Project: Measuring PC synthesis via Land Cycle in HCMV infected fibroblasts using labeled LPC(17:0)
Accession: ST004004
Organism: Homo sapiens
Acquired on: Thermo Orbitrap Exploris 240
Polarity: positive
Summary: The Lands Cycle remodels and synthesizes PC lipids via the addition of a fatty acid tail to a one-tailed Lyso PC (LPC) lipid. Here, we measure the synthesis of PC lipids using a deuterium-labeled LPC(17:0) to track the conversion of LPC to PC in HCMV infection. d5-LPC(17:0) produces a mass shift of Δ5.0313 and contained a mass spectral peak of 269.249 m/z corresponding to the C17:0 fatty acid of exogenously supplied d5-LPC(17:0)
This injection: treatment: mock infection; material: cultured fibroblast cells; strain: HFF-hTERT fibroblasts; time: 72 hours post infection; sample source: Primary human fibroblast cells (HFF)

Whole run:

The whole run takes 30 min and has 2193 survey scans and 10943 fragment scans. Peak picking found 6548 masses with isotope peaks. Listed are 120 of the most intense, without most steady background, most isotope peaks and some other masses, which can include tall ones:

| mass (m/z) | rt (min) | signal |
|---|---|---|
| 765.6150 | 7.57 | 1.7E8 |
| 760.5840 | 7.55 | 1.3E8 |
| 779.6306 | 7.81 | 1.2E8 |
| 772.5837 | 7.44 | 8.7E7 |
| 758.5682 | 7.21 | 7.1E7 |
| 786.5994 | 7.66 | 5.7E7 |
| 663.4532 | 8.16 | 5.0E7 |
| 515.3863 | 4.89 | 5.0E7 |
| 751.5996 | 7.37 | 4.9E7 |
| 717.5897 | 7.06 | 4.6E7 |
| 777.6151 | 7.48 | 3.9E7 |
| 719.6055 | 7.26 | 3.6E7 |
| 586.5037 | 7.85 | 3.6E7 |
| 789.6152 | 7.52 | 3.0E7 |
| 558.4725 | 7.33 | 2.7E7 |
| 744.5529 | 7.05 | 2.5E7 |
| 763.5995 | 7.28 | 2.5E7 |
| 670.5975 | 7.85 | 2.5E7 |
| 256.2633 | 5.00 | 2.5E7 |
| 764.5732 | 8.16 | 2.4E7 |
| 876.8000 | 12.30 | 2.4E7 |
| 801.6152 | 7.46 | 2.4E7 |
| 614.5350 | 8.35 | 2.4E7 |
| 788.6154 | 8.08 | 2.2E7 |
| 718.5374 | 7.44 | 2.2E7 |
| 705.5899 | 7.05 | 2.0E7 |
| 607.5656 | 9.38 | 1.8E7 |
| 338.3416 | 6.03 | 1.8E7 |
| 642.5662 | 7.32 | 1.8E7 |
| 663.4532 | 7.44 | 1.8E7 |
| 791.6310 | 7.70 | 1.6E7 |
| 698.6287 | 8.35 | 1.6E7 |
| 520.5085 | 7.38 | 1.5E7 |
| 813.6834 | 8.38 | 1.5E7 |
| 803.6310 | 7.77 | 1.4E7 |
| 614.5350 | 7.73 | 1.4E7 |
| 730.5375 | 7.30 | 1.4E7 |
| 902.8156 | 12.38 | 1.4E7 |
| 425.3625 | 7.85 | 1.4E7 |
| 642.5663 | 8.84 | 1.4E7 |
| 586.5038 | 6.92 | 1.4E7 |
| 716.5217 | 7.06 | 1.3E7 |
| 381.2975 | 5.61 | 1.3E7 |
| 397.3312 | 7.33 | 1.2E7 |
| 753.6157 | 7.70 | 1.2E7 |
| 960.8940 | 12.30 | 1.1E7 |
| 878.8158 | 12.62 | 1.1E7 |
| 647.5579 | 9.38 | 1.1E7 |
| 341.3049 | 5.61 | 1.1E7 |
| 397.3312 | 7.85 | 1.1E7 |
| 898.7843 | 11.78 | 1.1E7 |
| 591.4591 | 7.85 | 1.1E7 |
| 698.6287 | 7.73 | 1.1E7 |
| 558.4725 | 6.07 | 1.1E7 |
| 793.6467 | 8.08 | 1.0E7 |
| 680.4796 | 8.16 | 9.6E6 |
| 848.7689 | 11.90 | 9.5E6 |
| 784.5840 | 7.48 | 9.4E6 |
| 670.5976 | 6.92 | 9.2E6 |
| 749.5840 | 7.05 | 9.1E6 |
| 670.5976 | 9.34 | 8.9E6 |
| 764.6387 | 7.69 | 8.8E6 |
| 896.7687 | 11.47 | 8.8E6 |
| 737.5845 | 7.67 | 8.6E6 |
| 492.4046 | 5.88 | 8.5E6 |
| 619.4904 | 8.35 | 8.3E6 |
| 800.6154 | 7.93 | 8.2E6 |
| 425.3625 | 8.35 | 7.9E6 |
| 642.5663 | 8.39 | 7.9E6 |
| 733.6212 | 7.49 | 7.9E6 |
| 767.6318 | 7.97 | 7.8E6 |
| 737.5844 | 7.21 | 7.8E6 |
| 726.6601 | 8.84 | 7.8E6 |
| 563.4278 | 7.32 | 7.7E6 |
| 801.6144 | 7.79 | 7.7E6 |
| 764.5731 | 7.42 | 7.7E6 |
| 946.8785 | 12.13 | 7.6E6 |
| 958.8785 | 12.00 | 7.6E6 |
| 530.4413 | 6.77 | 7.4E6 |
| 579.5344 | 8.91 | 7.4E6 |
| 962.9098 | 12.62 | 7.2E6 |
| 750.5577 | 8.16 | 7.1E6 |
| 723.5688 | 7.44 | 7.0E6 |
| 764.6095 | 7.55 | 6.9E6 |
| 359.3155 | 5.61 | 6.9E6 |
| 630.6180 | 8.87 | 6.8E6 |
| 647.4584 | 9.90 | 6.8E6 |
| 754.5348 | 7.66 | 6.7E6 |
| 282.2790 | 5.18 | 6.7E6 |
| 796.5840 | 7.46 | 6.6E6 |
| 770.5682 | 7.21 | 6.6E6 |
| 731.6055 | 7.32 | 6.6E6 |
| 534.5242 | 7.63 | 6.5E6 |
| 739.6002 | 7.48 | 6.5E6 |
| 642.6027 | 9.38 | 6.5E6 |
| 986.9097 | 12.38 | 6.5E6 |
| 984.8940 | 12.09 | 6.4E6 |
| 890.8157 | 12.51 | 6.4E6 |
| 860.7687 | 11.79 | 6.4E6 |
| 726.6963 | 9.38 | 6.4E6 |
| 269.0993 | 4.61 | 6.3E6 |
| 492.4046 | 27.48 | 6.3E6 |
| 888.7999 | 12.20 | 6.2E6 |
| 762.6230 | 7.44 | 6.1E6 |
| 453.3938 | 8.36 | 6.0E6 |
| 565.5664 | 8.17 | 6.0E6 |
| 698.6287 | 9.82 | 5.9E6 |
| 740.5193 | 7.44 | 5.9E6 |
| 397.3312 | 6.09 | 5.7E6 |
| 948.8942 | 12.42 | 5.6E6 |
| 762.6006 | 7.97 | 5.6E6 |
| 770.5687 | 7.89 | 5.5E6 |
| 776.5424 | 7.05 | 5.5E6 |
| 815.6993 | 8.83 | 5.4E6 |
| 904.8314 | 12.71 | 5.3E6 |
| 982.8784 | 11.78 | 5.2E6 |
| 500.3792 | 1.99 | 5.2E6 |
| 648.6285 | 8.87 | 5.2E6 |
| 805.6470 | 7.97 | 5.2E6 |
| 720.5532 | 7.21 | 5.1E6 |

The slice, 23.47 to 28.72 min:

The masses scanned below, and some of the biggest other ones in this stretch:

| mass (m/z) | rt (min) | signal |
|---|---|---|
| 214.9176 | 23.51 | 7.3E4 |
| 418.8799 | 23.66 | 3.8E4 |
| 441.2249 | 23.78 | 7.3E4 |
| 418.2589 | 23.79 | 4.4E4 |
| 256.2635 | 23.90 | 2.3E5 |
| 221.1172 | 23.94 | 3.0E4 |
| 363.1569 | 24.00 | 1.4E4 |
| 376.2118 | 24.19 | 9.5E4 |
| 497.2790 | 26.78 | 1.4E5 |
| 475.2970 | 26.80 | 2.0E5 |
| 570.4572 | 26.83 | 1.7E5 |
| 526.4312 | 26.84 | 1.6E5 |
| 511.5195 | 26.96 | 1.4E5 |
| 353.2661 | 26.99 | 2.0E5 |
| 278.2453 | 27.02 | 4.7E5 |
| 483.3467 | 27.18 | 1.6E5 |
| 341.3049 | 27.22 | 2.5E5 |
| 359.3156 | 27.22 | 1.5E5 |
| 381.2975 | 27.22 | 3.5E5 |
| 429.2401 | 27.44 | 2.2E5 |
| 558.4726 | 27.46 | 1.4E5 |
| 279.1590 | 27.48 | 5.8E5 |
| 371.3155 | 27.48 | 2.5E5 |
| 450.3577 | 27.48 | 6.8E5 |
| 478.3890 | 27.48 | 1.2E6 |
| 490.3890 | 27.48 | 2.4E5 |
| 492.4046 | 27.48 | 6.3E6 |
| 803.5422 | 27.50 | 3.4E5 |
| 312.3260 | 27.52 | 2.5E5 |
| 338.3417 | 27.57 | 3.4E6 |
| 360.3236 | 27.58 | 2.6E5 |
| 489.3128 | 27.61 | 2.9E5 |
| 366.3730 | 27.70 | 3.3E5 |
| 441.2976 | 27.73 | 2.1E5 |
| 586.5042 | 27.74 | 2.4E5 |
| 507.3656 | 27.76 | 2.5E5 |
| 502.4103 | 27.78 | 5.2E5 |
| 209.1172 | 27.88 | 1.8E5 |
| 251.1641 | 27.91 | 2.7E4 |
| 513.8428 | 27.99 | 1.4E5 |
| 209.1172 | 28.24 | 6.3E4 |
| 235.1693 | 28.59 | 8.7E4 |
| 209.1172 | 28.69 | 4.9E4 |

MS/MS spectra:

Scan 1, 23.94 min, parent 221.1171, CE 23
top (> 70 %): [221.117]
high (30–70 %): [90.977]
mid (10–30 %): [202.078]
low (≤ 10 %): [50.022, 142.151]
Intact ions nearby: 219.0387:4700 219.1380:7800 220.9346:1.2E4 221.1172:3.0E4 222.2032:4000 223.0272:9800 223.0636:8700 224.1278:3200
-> Best ion formula, uncertain: C13H17O3+. May be an in-source fragment.

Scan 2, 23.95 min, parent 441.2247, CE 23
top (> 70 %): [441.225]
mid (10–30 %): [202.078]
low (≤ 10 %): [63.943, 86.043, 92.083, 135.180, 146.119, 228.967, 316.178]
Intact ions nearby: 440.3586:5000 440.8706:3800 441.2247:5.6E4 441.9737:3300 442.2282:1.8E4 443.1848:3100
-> Best ion formula, uncertain: C24H34NaO6+. Confidence 0.66.
Annotated peaks:
  441.225: C24H34NaO6+ precursor
  202.078: C16H10+•

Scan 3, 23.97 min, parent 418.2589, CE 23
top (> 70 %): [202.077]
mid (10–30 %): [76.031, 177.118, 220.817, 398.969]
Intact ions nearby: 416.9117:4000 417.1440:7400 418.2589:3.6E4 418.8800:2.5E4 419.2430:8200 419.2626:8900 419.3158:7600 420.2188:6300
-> Best ion formula, uncertain: C24H36NO5+. This scan alone may not settle the call. Confidence 0.73.
Annotated peaks:
  202.077: C16H10+•
  76.031: C6H4+•

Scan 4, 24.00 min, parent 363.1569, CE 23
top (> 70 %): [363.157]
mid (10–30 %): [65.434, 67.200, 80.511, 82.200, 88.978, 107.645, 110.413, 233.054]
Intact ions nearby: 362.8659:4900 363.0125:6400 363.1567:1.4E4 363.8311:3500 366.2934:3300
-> Best ion formula, uncertain: C21H24NaO4+. This ion alone may not settle the call. Some main peaks are unassigned, so the spectrum may be mixed. The spectrum may be mixed.

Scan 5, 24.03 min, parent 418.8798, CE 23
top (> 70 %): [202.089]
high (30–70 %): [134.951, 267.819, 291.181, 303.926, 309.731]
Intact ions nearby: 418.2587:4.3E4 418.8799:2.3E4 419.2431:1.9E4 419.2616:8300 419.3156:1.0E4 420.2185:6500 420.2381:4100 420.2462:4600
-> Likely inorganic or metal-containing ion. Confidence 0.65. The spectrum may be mixed.

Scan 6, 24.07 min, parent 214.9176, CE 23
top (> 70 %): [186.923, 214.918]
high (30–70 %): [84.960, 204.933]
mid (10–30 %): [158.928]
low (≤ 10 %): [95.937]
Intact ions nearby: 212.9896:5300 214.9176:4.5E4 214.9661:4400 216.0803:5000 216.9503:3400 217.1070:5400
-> Likely inorganic or metal-containing ion. Confidence 0.80.

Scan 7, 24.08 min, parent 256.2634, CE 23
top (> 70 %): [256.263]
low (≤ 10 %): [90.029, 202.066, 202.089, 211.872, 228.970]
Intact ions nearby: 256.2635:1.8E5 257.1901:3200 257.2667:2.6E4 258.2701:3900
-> Best ion formula, uncertain: C16H34NO+.

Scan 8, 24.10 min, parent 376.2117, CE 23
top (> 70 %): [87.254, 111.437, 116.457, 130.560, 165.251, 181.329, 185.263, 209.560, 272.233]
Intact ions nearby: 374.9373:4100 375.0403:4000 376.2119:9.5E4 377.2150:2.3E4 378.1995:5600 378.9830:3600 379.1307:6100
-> Best ion formula, uncertain: C21H30NO5+. This ion alone may not settle the call. Some main peaks are unassigned, so the spectrum may be mixed.

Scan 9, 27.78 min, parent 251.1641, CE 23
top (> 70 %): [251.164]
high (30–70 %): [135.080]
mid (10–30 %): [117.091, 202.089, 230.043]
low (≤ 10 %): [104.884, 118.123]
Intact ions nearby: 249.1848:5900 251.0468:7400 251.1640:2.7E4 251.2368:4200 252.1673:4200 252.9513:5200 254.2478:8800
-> Ion formula C15H23O3+; adduct and structure open. Confidence 0.96.
Annotated peaks:
  251.164: C15H23O3+ precursor
  135.080: C9H11O+
  117.091: C6H13O2+

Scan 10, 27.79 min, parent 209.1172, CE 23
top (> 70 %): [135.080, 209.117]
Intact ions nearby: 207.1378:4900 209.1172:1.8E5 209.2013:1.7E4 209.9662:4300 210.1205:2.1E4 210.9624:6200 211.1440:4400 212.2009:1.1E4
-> Ion formula C12H17O3+; adduct and structure open. Confidence 0.99.
Annotated peaks:
  209.117: C12H17O3+ precursor
  135.080: C9H11O+ (loss of C3H6O2)

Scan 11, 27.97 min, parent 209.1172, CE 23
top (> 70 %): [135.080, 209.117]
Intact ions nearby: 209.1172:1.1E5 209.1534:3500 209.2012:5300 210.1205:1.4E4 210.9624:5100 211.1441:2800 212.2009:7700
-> Ion formula C12H17O3+; adduct and structure open. Confidence 0.99.
Annotated peaks:
  209.117: C12H17O3+ precursor
  135.080: C9H11O+ (loss of C3H6O2)

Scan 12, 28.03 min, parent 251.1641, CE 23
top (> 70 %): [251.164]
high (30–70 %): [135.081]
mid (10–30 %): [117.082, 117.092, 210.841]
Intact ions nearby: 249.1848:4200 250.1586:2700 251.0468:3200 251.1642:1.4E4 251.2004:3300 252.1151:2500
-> Ion formula C15H23O3+; adduct and structure open. Confidence 0.99.
Annotated peaks:
  251.164: C15H23O3+ precursor
  135.081: C9H11O+
  117.092: C6H13O2+

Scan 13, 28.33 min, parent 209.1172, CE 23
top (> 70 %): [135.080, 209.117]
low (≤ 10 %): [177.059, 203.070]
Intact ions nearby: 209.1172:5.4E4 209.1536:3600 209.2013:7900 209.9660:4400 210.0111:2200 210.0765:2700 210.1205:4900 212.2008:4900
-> Ion formula C12H17O3+; adduct and structure open. Confidence 0.98.
Annotated peaks:
  209.117: C12H17O3+ precursor
  135.080: C9H11O+ (loss of C3H6O2)
Ranked candidates for C12H16O3 [M+H]+:
  ethyl 2-(4-methoxyphenyl)propanoate, CCOC(=O)C(C)c1ccc(OC)cc1: 10%
  not listed: 90%

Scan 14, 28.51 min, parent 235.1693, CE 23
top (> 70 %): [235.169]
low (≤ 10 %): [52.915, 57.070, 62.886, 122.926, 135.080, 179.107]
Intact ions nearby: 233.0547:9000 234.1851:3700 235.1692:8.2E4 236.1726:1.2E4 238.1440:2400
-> Ion formula C15H23O2+; adduct and structure open. Confidence 0.96.
Annotated peaks:
  235.169: C15H23O2+ precursor
  179.107: C11H15O2+ (loss of C4H8)
  135.080: C9H11O+
  57.070: C4H9+

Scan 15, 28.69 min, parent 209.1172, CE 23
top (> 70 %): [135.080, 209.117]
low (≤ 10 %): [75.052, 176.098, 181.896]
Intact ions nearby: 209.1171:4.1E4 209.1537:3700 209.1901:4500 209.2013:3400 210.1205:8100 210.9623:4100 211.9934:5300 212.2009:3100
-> Ion formula C12H17O3+; adduct and structure open. Confidence 0.96.
Annotated peaks:
  209.117: C12H17O3+ precursor
  135.080: C9H11O+ (loss of C3H6O2)
Ranked candidates for C12H16O3 [M+H]+:
  ethyl 2-(4-methoxyphenyl)propanoate, CCOC(=O)C(C)c1ccc(OC)cc1: 15%
  not listed: 85%

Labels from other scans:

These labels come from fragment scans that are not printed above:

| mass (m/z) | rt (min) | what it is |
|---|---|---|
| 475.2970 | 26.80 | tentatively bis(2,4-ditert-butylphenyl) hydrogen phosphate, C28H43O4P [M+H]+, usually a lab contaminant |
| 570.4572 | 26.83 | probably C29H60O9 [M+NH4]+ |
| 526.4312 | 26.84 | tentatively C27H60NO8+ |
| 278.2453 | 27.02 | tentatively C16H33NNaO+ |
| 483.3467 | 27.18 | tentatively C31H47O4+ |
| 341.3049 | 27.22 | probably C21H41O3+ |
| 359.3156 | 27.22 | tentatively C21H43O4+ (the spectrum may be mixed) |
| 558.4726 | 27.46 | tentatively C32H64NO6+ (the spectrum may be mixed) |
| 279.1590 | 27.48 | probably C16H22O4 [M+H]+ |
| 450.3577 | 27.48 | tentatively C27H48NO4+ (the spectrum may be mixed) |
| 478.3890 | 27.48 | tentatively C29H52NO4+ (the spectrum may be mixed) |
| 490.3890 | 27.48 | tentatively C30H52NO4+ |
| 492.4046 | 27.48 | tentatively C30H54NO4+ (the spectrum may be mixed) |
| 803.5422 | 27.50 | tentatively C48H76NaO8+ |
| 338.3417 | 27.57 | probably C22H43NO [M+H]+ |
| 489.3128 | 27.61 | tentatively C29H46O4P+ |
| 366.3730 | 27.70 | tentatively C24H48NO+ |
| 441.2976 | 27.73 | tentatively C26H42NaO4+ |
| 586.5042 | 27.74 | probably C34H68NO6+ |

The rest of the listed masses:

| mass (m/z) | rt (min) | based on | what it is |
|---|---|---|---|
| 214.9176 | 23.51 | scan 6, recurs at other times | probably an inorganic or metal-containing ion (perhaps background, or a peak's tail) |
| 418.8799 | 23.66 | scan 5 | probably an inorganic or metal-containing ion |
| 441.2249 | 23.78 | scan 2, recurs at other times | tentatively C24H34NaO6+ (perhaps background, or a peak's tail) |
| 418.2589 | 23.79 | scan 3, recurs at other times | tentatively C24H36NO5+ (perhaps background, or a peak's tail) |
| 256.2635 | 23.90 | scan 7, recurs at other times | tentatively C16H34NO+ (perhaps background, or a peak's tail) |
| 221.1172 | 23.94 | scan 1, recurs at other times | tentatively C13H17O3+ (perhaps background, or a peak's tail) |
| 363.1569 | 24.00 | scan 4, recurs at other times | tentatively C21H24NaO4+ (the spectrum may be mixed) (perhaps background, or a peak's tail) |
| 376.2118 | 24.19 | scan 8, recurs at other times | tentatively C21H30NO5+ (the spectrum may be mixed) (perhaps background, or a peak's tail) |
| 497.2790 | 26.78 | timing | probably [M+Na]+ of the molecule that gives 475.2970 (C28H43O4P), usually a lab contaminant |
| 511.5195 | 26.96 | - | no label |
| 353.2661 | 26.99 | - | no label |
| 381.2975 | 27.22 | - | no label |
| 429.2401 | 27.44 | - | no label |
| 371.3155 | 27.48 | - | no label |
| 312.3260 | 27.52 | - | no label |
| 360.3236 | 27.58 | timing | probably [M+Na]+ of the molecule that gives 338.3417 (C22H43NO) |
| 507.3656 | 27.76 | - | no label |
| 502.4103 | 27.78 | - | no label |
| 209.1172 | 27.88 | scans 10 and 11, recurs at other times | C12H17O3+ (perhaps background, or a peak's tail) |
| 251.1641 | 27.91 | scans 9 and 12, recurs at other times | C15H23O3+ (perhaps background, or a peak's tail) |
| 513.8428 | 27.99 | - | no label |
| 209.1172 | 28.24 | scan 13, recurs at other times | C12H17O3+ (perhaps background, or a peak's tail) |
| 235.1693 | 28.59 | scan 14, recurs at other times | C15H23O2+ (perhaps background, or a peak's tail) |
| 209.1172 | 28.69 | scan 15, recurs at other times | C12H17O3+ (perhaps background, or a peak's tail) |

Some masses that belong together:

- At 26.80 min, 2 masses probably come from one molecule, tentatively bis(2,4-ditert-butylphenyl) hydrogen phosphate (C28H43O4P), usually a lab contaminant: 475.2970 [M+H]+ and 497.2790 [M+Na]+.
- At 27.57 min, 2 masses probably come from one molecule, C22H43NO: 338.3417 [M+H]+ and 360.3236 [M+Na]+.